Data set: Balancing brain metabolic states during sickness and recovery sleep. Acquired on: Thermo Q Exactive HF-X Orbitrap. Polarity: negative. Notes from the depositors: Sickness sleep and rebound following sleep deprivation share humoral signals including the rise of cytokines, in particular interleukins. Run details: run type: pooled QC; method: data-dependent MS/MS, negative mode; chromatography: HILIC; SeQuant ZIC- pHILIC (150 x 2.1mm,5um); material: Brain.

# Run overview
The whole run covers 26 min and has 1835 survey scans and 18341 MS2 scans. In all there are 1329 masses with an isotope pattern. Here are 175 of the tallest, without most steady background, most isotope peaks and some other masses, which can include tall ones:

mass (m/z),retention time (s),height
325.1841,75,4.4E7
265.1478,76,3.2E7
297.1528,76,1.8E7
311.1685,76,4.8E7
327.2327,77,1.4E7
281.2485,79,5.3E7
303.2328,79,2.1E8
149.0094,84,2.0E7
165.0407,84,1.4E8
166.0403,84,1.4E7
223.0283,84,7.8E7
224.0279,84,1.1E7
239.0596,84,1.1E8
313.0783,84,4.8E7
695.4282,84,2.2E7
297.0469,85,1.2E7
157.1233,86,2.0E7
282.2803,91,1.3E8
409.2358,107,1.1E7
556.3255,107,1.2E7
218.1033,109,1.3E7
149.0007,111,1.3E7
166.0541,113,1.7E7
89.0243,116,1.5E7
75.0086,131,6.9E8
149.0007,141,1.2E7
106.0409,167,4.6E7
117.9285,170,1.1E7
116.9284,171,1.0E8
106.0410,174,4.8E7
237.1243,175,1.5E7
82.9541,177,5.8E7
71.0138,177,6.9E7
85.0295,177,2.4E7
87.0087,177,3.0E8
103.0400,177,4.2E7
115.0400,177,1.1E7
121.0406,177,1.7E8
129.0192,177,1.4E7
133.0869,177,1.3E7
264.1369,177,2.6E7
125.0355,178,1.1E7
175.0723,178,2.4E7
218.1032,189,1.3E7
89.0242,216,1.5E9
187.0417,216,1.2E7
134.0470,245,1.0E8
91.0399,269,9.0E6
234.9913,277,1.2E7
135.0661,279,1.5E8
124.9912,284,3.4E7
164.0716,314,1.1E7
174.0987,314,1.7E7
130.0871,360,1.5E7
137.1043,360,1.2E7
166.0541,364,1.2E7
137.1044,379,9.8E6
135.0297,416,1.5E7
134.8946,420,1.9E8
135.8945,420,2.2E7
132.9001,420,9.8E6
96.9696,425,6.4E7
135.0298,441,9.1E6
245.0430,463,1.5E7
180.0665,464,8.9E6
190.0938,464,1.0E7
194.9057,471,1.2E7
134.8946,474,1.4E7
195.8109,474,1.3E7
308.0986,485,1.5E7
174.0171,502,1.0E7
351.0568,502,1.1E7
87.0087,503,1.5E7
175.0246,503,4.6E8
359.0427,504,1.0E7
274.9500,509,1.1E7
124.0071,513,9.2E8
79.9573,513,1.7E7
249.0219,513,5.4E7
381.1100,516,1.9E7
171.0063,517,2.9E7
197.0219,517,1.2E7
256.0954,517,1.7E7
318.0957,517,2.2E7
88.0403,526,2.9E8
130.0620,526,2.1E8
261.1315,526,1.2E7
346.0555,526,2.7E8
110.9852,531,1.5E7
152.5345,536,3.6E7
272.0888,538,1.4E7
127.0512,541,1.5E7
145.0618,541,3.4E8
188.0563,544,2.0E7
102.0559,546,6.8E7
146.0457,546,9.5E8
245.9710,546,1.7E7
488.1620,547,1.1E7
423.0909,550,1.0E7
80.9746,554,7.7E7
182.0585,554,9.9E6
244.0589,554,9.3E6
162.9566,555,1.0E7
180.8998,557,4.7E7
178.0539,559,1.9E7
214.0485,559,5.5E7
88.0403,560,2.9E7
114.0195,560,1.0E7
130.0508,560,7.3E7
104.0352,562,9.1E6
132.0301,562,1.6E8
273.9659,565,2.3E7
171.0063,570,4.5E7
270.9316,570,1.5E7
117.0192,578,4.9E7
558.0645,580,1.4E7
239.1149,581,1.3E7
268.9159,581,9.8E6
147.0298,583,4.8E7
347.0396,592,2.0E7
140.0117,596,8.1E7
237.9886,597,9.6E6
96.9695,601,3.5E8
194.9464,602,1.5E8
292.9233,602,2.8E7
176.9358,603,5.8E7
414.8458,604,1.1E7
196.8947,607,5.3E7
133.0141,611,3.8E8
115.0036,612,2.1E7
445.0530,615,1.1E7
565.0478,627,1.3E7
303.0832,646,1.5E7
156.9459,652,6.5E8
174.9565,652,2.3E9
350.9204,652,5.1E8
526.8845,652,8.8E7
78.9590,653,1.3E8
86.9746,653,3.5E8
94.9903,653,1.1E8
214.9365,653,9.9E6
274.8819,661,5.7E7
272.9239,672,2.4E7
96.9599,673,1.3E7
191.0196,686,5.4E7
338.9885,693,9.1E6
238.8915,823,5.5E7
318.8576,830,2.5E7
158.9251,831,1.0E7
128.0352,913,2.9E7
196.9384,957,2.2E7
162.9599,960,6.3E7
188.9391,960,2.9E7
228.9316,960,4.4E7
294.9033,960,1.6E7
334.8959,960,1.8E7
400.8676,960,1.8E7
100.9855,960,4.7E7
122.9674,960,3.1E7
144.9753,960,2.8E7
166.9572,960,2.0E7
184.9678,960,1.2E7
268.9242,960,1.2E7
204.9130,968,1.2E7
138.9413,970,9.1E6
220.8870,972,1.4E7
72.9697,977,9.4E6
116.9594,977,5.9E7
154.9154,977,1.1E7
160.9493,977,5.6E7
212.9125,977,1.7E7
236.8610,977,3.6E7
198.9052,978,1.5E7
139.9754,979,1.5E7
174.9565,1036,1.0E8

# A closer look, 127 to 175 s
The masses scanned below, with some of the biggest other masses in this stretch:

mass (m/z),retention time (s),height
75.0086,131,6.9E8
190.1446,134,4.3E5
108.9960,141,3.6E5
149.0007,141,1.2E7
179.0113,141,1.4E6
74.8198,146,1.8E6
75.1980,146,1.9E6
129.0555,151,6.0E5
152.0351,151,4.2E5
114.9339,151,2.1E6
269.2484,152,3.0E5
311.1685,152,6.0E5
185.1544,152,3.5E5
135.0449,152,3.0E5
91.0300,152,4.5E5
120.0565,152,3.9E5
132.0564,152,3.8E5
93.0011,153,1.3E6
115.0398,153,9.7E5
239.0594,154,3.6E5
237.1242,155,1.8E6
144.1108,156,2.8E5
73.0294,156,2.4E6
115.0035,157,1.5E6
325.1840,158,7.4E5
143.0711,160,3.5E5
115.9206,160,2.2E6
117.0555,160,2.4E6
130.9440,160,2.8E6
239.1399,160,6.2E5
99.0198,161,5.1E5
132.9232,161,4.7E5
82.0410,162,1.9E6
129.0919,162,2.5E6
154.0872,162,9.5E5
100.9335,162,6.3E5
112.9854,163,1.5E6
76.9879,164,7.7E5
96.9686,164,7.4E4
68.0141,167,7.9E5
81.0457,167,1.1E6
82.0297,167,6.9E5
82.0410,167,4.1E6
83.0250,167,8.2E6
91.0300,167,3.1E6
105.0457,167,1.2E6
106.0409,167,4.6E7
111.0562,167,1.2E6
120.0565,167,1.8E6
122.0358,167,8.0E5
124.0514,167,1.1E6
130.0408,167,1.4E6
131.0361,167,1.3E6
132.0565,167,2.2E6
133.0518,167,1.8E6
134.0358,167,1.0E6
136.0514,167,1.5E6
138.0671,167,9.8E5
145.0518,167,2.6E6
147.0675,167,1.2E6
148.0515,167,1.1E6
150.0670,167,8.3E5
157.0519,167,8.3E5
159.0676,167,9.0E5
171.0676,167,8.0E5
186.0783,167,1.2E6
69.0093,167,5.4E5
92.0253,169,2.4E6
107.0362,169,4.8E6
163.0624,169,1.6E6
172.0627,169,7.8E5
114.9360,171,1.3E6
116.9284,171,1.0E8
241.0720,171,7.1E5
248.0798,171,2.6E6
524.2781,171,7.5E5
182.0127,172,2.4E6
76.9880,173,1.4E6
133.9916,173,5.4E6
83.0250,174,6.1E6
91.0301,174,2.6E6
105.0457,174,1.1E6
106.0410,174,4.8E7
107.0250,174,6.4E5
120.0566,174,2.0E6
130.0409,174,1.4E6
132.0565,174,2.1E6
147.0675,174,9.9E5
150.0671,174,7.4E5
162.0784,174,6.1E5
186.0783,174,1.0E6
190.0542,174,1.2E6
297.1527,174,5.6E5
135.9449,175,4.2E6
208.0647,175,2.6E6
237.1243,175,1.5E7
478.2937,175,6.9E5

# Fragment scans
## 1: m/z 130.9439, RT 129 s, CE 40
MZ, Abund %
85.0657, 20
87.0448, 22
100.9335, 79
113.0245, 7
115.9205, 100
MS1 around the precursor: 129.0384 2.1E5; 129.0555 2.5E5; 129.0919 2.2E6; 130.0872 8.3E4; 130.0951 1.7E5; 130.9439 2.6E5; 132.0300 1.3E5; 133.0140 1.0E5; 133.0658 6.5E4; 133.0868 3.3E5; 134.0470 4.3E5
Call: Likely inorganic or metal-containing ion. (p = 0.80)

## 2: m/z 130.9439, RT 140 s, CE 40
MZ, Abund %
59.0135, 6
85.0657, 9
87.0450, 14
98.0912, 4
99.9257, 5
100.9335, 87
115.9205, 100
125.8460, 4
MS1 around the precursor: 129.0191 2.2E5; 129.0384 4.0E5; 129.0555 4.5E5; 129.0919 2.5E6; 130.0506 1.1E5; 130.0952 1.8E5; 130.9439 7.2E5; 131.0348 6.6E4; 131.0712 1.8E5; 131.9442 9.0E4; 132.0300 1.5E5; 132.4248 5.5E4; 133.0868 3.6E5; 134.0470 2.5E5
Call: Likely inorganic or metal-containing ion. (p = 0.80)

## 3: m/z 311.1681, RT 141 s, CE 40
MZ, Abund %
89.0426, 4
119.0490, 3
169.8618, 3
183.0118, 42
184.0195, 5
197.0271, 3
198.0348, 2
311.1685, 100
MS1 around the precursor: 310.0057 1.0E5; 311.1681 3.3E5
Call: Likely formula C17H28O3S ([M-H]-, ion C17H27O3S-). (p = 0.98). Likely class: Benzene and substituted derivatives.
Ranked candidates for C17H28O3S [M-H]-: 4-undecan-3-ylbenzenesulfonic acid, CCCCCCCCC(CC)c1ccc(S(=O)(=O)O)cc1, p=13%; 4-undecan-6-ylbenzenesulfonic acid, CCCCCC(CCCCC)c1ccc(S(=O)(=O)O)cc1, p=11%; C11-LAS, CCCCCCC(CCCC)c1ccc(S(=O)(=O)O)cc1, p=7%; 4-undecan-2-ylbenzenesulfonic acid, CCCCCCCCCC(C)c1ccc(S(=O)(=O)O)cc1, p=7%; not listed, p=62%
Peaks: 311.1685 precursor; 197.0271 C9H9O3S-; 184.0195 C8H8O3S-•; 183.0118 C8H7O3S-; 89.0426 C4H9S-

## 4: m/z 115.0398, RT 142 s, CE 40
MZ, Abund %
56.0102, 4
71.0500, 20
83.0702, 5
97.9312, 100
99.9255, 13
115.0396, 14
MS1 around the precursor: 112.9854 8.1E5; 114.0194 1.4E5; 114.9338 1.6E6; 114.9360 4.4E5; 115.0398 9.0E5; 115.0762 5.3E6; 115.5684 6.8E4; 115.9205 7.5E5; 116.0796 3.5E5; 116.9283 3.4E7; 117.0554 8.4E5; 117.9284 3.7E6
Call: Likely formula C5H8O3 ([M-H]-, ion C5H7O3-). The spectrum may be mixed.

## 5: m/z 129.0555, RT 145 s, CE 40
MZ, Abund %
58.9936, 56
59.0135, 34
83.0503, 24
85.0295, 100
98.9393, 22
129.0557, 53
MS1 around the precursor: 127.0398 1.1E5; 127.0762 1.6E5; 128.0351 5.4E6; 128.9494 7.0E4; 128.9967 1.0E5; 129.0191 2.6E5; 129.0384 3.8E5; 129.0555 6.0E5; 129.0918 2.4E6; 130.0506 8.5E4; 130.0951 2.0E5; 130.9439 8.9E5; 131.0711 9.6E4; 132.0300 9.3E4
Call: The ion is C6H9O3-. (p = 1.00).
Peaks: 129.0557 precursor; 85.0295 C4H5O2- loss of C2H4O; 83.0503 C5H7O- loss of CH2O2; 59.0135 C2H3O2- loss of C4H6O

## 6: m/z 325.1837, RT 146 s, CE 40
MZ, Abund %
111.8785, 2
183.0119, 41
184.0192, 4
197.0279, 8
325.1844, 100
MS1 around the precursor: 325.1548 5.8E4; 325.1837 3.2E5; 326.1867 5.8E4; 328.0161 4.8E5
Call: Likely formula C18H30O3S ([M-H]-, ion C18H29O3S-). (p = 0.99). Likely class: Benzene and substituted derivatives.
Ranked candidates for C18H30O3S [M-H]-: 4-dodecan-3-ylbenzenesulfonic acid, CCCCCCCCCC(CC)c1ccc(S(=O)(=O)O)cc1, p=9%; 4-dodecan-6-ylbenzenesulfonic acid, CCCCCCC(CCCCC)c1ccc(S(=O)(=O)O)cc1, p=9%; 4-dodecan-2-ylbenzenesulfonic acid, CCCCCCCCCCC(C)c1ccc(S(=O)(=O)O)cc1, p=6%; Dodecylbenzenesulfonic acid, CCCCCCCCCCCCc1ccc(S(=O)(=O)O)cc1, p=5%; not listed, p=71%
Peaks: 325.1844 precursor; 197.0279 C9H9O3S-; 184.0192 C8H8O3S-•; 183.0119 C8H7O3S-

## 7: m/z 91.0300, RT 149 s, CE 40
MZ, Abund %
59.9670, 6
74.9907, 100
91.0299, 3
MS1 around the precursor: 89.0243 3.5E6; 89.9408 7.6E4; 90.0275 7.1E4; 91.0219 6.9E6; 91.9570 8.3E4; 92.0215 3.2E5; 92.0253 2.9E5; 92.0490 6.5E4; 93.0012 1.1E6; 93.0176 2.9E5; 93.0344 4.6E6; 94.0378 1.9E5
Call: Tentative composition C5H3N2-. This ion alone may not settle the call. Some main peaks are unassigned, so the spectrum may be mixed. The spectrum may be mixed.

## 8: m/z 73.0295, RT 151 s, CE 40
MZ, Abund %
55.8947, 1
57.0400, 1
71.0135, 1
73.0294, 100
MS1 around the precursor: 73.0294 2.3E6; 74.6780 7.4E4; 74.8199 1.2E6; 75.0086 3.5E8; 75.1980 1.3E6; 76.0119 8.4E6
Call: Likely formula C3H6O2 ([M-H]-, ion C3H5O2-).

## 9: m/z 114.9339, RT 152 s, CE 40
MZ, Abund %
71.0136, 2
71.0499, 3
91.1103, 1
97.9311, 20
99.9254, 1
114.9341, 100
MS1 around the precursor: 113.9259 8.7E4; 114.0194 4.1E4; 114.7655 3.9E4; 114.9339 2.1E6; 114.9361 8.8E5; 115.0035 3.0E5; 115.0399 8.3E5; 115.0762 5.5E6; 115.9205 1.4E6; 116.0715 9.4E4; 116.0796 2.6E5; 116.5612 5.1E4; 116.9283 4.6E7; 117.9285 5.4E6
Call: No confident formula. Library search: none. The spectrum may be mixed.

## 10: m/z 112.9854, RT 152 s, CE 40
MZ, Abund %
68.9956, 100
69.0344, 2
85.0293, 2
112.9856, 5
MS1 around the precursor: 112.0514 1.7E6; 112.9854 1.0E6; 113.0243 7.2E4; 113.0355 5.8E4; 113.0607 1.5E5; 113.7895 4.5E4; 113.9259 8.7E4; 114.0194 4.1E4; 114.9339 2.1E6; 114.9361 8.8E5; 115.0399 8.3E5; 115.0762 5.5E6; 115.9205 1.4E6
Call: Tentatively Trifluoroacetic acid, O=C(O)C(F)(F)F or a related isomer (C2HF3O2, [M-H]-). (p = 0.52). Likely class: Carboxylic acids and derivatives.
Ranked candidates for C2HF3O2 [M-H]-: Trifluoroacetic acid, O=C(O)C(F)(F)F, p=49%; not listed, p=51%
Peaks: 112.9856 precursor; 68.9956 CF3- loss of CO2

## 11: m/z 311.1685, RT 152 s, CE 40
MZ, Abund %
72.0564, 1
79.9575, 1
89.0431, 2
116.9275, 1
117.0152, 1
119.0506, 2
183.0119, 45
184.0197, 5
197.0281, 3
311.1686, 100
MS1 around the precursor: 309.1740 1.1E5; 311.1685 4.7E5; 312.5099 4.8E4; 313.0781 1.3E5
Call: Likely formula C17H28O3S ([M-H]-, ion C17H27O3S-). (p = 0.99). Likely class: Benzene and substituted derivatives.
Ranked candidates for C17H28O3S [M-H]-: 4-undecan-3-ylbenzenesulfonic acid, CCCCCCCCC(CC)c1ccc(S(=O)(=O)O)cc1, p=13%; 4-undecan-6-ylbenzenesulfonic acid, CCCCCC(CCCCC)c1ccc(S(=O)(=O)O)cc1, p=11%; C11-LAS, CCCCCCC(CCCC)c1ccc(S(=O)(=O)O)cc1, p=7%; 4-undecan-2-ylbenzenesulfonic acid, CCCCCCCCCC(C)c1ccc(S(=O)(=O)O)cc1, p=7%; not listed, p=62%
Peaks: 311.1686 precursor; 197.0281 C9H9O3S-; 184.0197 C8H8O3S-•; 183.0119 C8H7O3S-; 89.0431 C4H9S-

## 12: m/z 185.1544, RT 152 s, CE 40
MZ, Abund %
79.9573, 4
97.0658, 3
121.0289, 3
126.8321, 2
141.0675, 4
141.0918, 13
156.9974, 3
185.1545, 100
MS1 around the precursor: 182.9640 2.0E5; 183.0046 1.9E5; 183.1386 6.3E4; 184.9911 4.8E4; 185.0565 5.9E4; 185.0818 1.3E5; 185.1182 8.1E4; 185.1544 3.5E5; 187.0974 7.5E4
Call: Likely formula C11H22O2 ([M-H]-, ion C11H21O2-). (p = 0.96).
Peaks: 185.1545 precursor; 141.0918 C8H13O2- loss of C3H8; 97.0658 C6H9O- loss of C5H12O

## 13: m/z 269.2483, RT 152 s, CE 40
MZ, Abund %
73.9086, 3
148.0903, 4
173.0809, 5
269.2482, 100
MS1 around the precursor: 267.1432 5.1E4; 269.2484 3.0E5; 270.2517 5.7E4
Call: The ion is C17H33O2-.

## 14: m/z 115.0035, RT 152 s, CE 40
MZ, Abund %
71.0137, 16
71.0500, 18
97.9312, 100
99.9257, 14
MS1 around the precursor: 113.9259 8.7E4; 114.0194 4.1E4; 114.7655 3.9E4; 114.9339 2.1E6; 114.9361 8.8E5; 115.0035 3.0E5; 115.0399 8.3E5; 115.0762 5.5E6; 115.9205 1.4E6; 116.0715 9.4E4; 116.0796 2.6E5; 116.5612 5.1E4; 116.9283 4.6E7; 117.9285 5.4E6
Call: The ion is C4H3O4-. The spectrum may be mixed.

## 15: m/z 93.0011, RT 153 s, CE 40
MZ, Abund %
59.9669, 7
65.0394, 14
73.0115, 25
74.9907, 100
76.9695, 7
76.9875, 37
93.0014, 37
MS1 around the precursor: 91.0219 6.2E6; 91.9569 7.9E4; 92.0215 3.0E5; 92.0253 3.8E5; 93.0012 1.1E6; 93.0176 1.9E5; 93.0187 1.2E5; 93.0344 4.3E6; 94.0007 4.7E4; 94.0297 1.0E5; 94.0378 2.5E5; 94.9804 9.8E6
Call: Mass differences fit H2O to 74.9907. No confident formula. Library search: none. The spectrum may be mixed.

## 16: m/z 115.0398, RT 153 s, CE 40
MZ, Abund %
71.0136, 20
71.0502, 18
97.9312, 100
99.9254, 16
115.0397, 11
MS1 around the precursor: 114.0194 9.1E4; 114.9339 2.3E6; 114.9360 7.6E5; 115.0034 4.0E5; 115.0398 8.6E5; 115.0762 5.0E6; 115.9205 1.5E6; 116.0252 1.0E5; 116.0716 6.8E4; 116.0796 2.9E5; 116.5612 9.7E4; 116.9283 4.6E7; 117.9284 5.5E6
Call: Likely formula C5H8O3 ([M-H]-, ion C5H7O3-). The spectrum may be mixed.

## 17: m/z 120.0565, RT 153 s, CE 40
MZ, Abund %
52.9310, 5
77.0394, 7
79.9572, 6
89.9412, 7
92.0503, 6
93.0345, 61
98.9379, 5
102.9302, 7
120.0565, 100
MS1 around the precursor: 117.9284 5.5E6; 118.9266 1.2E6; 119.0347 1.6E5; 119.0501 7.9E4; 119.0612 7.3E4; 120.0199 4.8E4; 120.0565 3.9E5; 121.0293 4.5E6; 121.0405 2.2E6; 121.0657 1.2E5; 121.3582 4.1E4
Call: Tentative composition C6H6N3-. A better scan would help confirm this.

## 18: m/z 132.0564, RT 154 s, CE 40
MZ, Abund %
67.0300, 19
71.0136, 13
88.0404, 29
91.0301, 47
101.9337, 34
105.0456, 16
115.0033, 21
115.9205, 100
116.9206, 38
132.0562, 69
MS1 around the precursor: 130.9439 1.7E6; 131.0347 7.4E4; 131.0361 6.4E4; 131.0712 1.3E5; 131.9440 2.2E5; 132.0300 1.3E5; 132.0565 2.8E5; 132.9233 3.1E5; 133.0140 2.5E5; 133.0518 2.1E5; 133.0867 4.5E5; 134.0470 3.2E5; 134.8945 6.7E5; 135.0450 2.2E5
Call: Tentative composition C7H6N3-. Some main peaks are unassigned, so the spectrum may be mixed. The spectrum may be mixed.

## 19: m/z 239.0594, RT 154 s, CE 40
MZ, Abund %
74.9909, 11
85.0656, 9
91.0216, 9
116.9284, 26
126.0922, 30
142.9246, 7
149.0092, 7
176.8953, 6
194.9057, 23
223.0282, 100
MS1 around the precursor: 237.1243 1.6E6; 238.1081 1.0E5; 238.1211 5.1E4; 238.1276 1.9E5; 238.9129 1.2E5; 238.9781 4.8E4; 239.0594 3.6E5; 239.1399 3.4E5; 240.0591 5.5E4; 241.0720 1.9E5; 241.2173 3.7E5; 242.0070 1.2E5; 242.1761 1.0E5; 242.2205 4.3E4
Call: Fragments with one fitting formula: 85.0656 C5H9O-. Ranked ion formulas (unconfirmed): C8H15O6S- 0.40. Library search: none. The spectrum may be mixed.

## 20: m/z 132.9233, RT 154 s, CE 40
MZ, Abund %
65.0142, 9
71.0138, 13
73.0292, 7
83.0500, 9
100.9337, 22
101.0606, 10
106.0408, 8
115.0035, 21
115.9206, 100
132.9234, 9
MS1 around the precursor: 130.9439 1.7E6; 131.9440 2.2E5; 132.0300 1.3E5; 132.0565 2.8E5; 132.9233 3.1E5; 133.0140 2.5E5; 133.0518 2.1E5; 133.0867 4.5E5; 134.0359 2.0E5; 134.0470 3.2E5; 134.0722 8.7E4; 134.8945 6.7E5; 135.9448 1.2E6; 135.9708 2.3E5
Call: No confident formula. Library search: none. The spectrum may be mixed.

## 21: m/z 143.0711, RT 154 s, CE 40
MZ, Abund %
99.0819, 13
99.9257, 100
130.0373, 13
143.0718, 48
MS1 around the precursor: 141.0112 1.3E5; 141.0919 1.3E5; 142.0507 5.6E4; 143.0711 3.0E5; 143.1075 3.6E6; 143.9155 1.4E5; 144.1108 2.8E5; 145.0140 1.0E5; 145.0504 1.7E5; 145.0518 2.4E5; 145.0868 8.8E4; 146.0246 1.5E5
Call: Tentative composition C7H11O3-. The spectrum may be mixed.

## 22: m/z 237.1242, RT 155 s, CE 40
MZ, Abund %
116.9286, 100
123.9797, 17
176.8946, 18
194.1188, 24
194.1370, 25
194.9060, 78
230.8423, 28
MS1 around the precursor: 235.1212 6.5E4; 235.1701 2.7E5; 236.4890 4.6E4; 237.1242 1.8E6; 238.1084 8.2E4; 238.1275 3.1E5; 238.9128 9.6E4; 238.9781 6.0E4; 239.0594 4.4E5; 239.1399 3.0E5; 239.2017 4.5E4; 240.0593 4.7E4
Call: Likely formula C12H18N2O3 ([M-H]-, ion C12H17N2O3-). Some main peaks are unassigned, so the spectrum may be mixed.

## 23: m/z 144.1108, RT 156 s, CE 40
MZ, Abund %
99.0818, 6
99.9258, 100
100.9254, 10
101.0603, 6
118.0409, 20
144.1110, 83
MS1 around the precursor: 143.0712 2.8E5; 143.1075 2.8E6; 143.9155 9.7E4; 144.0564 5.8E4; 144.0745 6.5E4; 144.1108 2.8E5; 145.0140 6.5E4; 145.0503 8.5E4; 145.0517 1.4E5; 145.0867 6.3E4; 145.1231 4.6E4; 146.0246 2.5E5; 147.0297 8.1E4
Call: No confident formula. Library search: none.

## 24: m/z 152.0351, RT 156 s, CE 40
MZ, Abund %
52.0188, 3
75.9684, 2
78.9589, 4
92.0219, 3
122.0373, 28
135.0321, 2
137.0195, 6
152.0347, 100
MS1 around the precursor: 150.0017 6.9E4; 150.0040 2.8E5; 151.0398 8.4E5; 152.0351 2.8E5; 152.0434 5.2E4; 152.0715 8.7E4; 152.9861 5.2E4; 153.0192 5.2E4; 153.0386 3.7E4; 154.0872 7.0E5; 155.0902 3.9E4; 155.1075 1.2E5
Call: Likely formula C7H7NO3 ([M-H]-, ion C7H6NO3-).

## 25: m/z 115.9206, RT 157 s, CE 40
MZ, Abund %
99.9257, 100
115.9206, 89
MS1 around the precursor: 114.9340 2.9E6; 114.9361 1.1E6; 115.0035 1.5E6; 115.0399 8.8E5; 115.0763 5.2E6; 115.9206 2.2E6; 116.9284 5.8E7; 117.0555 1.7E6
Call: Likely inorganic or metal-containing ion. A better scan would help confirm this. (p = 0.78)

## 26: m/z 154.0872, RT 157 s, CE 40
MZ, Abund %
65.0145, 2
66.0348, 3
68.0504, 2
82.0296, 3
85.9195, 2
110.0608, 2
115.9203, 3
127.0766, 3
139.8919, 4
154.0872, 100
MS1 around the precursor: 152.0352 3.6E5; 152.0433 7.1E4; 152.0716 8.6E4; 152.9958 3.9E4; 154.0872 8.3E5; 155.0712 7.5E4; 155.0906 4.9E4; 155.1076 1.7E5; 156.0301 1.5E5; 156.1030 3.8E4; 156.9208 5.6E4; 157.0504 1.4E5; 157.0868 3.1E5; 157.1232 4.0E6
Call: Tentative composition C8H12NO2-. (p = 0.84).
Ranked candidates for C8H13NO2 [M-H]-: 2-isocyano-2-methylhexanoic acid, [C-]#[N+]C(C)(CCCC)C(=O)O, p=20%; 4-pyrrolidin-1-ylbut-2-enoic acid, O=C(O)C=CCN1CCCC1, p=6%; not listed, p=74%
Peaks: 154.0872 precursor; 127.0766 C7H11O2- loss of HCN; 110.0608 C6H8NO- loss of C2H4O; 82.0296 C4H4NO- loss of C4H8O; 68.0504 C4H6N- loss of C4H6O2; 66.0348 C4H4N- loss of C4H8O2

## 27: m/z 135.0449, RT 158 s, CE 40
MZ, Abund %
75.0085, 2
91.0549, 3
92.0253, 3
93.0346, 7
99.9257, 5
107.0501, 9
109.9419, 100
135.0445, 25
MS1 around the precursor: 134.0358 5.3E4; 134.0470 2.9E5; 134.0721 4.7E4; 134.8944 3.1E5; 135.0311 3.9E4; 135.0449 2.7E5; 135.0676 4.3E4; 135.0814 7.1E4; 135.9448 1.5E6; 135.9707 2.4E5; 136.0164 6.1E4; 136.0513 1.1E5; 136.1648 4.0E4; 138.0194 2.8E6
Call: Likely formula C8H8O2 ([M-H]-, ion C8H7O2-). The spectrum may be mixed.

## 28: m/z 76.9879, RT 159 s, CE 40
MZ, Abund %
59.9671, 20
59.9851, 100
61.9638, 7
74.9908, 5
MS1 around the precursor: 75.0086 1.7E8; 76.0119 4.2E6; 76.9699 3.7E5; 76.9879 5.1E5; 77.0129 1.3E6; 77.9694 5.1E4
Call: Tentative composition CHO4-. (p = 0.57) The spectrum may be mixed.

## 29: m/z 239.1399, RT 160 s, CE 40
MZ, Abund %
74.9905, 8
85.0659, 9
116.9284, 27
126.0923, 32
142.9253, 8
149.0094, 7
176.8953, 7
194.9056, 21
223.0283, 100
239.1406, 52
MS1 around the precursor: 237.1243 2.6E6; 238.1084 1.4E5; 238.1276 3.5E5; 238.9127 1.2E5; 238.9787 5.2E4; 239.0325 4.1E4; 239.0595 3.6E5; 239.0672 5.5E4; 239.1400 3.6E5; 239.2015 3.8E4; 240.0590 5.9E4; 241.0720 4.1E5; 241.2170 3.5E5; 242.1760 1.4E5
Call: Fragments with one fitting formula: 126.0923 C7H12NO-, 85.0659 C5H9O-. No confident formula. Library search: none. The spectrum may be mixed.

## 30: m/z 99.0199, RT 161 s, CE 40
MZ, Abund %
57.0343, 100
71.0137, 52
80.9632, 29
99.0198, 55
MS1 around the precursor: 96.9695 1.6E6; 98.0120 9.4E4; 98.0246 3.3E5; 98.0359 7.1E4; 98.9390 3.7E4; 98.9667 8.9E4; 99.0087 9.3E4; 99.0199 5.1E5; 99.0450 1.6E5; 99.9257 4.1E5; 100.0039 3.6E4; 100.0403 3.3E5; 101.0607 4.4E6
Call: The ion is C3H3N2O2-.

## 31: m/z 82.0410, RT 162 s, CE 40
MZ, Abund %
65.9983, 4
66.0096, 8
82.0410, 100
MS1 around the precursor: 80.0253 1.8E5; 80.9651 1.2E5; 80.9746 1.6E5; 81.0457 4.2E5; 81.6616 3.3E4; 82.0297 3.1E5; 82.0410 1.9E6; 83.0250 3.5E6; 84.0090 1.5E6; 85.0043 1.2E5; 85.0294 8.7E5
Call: Likely formula C3H5N3 ([M-H]-, ion C3H4N3-). (p = 0.92)

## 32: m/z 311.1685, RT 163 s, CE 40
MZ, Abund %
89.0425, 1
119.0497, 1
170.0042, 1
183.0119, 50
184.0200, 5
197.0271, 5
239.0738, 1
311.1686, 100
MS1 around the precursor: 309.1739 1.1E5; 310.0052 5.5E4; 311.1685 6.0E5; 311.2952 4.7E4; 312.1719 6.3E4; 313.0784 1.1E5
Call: Likely formula C17H28O3S ([M-H]-, ion C17H27O3S-). (p = 0.99). Likely class: Benzene and substituted derivatives.
Ranked candidates for C17H28O3S [M-H]-: 4-undecan-3-ylbenzenesulfonic acid, CCCCCCCCC(CC)c1ccc(S(=O)(=O)O)cc1, p=13%; 4-undecan-6-ylbenzenesulfonic acid, CCCCCC(CCCCC)c1ccc(S(=O)(=O)O)cc1, p=11%; C11-LAS, CCCCCCC(CCCC)c1ccc(S(=O)(=O)O)cc1, p=7%; 4-undecan-2-ylbenzenesulfonic acid, CCCCCCCCCC(C)c1ccc(S(=O)(=O)O)cc1, p=7%; not listed, p=62%
Peaks: 311.1686 precursor; 197.0271 C9H9O3S-; 184.0200 C8H8O3S-•; 183.0119 C8H7O3S-

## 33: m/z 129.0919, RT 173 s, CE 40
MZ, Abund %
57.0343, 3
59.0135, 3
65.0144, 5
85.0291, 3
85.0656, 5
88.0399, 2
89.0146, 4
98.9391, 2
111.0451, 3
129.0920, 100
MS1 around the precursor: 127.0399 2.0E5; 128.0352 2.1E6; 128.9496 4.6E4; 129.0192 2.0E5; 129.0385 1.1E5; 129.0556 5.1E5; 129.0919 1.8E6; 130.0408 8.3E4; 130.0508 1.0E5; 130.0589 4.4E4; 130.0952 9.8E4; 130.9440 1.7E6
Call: Likely formula C7H14O2 ([M-H]-, ion C7H13O2-).

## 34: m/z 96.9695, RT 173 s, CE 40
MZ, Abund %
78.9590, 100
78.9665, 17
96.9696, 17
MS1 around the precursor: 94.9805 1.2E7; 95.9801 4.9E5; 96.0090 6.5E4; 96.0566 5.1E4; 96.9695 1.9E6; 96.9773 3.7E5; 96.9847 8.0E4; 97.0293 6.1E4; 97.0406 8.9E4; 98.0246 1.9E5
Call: Tentative composition H2O4P-. May be an in-source fragment. (p = 0.77).
Peaks: 96.9696 precursor; 78.9590 O3P- loss of H2O

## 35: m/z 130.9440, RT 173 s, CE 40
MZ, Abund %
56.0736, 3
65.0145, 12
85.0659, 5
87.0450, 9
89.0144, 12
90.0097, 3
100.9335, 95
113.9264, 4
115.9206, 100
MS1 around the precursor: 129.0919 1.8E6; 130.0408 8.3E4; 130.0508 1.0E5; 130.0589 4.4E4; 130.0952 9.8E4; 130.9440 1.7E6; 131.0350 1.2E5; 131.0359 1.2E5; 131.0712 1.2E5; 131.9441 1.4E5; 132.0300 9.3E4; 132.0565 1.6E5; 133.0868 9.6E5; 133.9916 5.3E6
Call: Likely inorganic or metal-containing ion. (p = 0.80)

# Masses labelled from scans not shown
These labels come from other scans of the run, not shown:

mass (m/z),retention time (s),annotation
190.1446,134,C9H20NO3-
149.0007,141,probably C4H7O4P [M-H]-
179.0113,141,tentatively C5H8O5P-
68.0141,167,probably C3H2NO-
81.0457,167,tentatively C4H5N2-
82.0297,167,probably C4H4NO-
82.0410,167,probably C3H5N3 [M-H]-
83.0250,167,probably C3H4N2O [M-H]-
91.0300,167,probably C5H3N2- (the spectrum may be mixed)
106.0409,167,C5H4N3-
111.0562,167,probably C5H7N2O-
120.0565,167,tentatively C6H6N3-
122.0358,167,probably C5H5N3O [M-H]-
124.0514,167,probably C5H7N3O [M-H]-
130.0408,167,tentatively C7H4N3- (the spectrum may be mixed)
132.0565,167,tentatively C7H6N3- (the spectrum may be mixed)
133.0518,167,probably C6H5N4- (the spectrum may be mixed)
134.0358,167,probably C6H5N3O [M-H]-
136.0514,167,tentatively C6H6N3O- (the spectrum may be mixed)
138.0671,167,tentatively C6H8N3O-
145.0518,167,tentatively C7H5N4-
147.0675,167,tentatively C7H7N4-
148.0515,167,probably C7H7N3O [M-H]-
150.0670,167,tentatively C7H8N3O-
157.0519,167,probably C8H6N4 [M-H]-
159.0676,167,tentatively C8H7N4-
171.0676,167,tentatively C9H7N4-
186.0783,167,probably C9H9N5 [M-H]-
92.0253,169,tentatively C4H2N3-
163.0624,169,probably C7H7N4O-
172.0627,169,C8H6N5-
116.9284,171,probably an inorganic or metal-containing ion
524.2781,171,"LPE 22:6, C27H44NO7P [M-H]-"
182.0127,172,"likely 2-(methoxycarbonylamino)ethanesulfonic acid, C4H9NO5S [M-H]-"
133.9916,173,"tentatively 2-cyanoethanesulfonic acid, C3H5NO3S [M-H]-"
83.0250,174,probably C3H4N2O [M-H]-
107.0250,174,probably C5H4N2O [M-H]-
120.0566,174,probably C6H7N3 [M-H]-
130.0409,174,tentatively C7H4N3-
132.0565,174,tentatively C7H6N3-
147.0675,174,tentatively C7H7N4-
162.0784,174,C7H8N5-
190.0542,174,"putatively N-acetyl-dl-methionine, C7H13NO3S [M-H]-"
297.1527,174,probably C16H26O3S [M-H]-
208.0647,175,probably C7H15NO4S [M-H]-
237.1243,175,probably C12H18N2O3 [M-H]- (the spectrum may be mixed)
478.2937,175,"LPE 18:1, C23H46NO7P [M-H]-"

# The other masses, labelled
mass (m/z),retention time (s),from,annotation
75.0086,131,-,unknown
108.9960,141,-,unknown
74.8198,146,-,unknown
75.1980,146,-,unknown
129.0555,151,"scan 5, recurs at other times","C6H9O3- (perhaps background, or a peak's tail)"
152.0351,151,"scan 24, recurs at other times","probably C7H7NO3 [M-H]- (perhaps background, or a peak's tail)"
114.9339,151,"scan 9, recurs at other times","unknown (perhaps background, or a peak's tail)"
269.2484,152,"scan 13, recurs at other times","probably C17H33O2- (perhaps background, or a peak's tail)"
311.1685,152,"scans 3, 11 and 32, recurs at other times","probably C17H28O3S [M-H]- (perhaps background, or a peak's tail)"
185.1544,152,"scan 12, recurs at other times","probably C11H22O2 [M-H]- (perhaps background, or a peak's tail)"
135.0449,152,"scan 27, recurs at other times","probably C8H8O2 [M-H]- (the spectrum may be mixed) (perhaps background, or a peak's tail)"
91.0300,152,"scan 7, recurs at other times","tentatively C5H3N2- (the spectrum may be mixed) (perhaps background, or a peak's tail)"
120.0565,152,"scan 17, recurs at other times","tentatively C6H6N3- (perhaps background, or a peak's tail)"
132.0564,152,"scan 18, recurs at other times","tentatively C7H6N3- (the spectrum may be mixed) (perhaps background, or a peak's tail)"
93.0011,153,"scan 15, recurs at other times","unknown (perhaps background, or a peak's tail)"
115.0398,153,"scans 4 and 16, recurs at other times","probably C5H8O3 [M-H]- (the spectrum may be mixed) (perhaps background, or a peak's tail)"
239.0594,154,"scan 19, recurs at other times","unknown (perhaps background, or a peak's tail)"
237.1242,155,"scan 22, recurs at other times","probably C12H18N2O3 [M-H]- (the spectrum may be mixed) (perhaps background, or a peak's tail)"
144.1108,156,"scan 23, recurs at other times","unknown (perhaps background, or a peak's tail)"
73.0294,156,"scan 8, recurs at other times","probably C3H6O2 [M-H]- (perhaps background, or a peak's tail)"
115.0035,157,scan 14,probably C4H3O4- (the spectrum may be mixed)
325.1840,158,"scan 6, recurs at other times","probably C18H30O3S [M-H]- (perhaps background, or a peak's tail)"
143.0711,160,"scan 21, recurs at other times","tentatively C7H11O3- (the spectrum may be mixed) (perhaps background, or a peak's tail)"
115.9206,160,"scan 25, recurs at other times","probably an inorganic or metal-containing ion (perhaps background, or a peak's tail)"
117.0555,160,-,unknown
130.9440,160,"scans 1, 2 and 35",probably an inorganic or metal-containing ion
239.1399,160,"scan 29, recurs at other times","unknown (perhaps background, or a peak's tail)"
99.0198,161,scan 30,probably C3H3N2O2-
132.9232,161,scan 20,unknown
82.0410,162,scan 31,probably C3H5N3 [M-H]-
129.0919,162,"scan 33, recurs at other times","probably C7H14O2 [M-H]- (perhaps background, or a peak's tail)"
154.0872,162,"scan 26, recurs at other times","tentatively C8H12NO2- (perhaps background, or a peak's tail)"
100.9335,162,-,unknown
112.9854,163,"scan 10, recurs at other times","tentatively Trifluoroacetic acid or an isomer, C2HF3O2 [M-H]-, usually a lab contaminant (perhaps background, or a peak's tail)"
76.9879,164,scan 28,tentatively CHO4- (the spectrum may be mixed)
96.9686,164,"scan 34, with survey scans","probably an isotope peak of 94.9730, and not the ion that its scan alone suggests"
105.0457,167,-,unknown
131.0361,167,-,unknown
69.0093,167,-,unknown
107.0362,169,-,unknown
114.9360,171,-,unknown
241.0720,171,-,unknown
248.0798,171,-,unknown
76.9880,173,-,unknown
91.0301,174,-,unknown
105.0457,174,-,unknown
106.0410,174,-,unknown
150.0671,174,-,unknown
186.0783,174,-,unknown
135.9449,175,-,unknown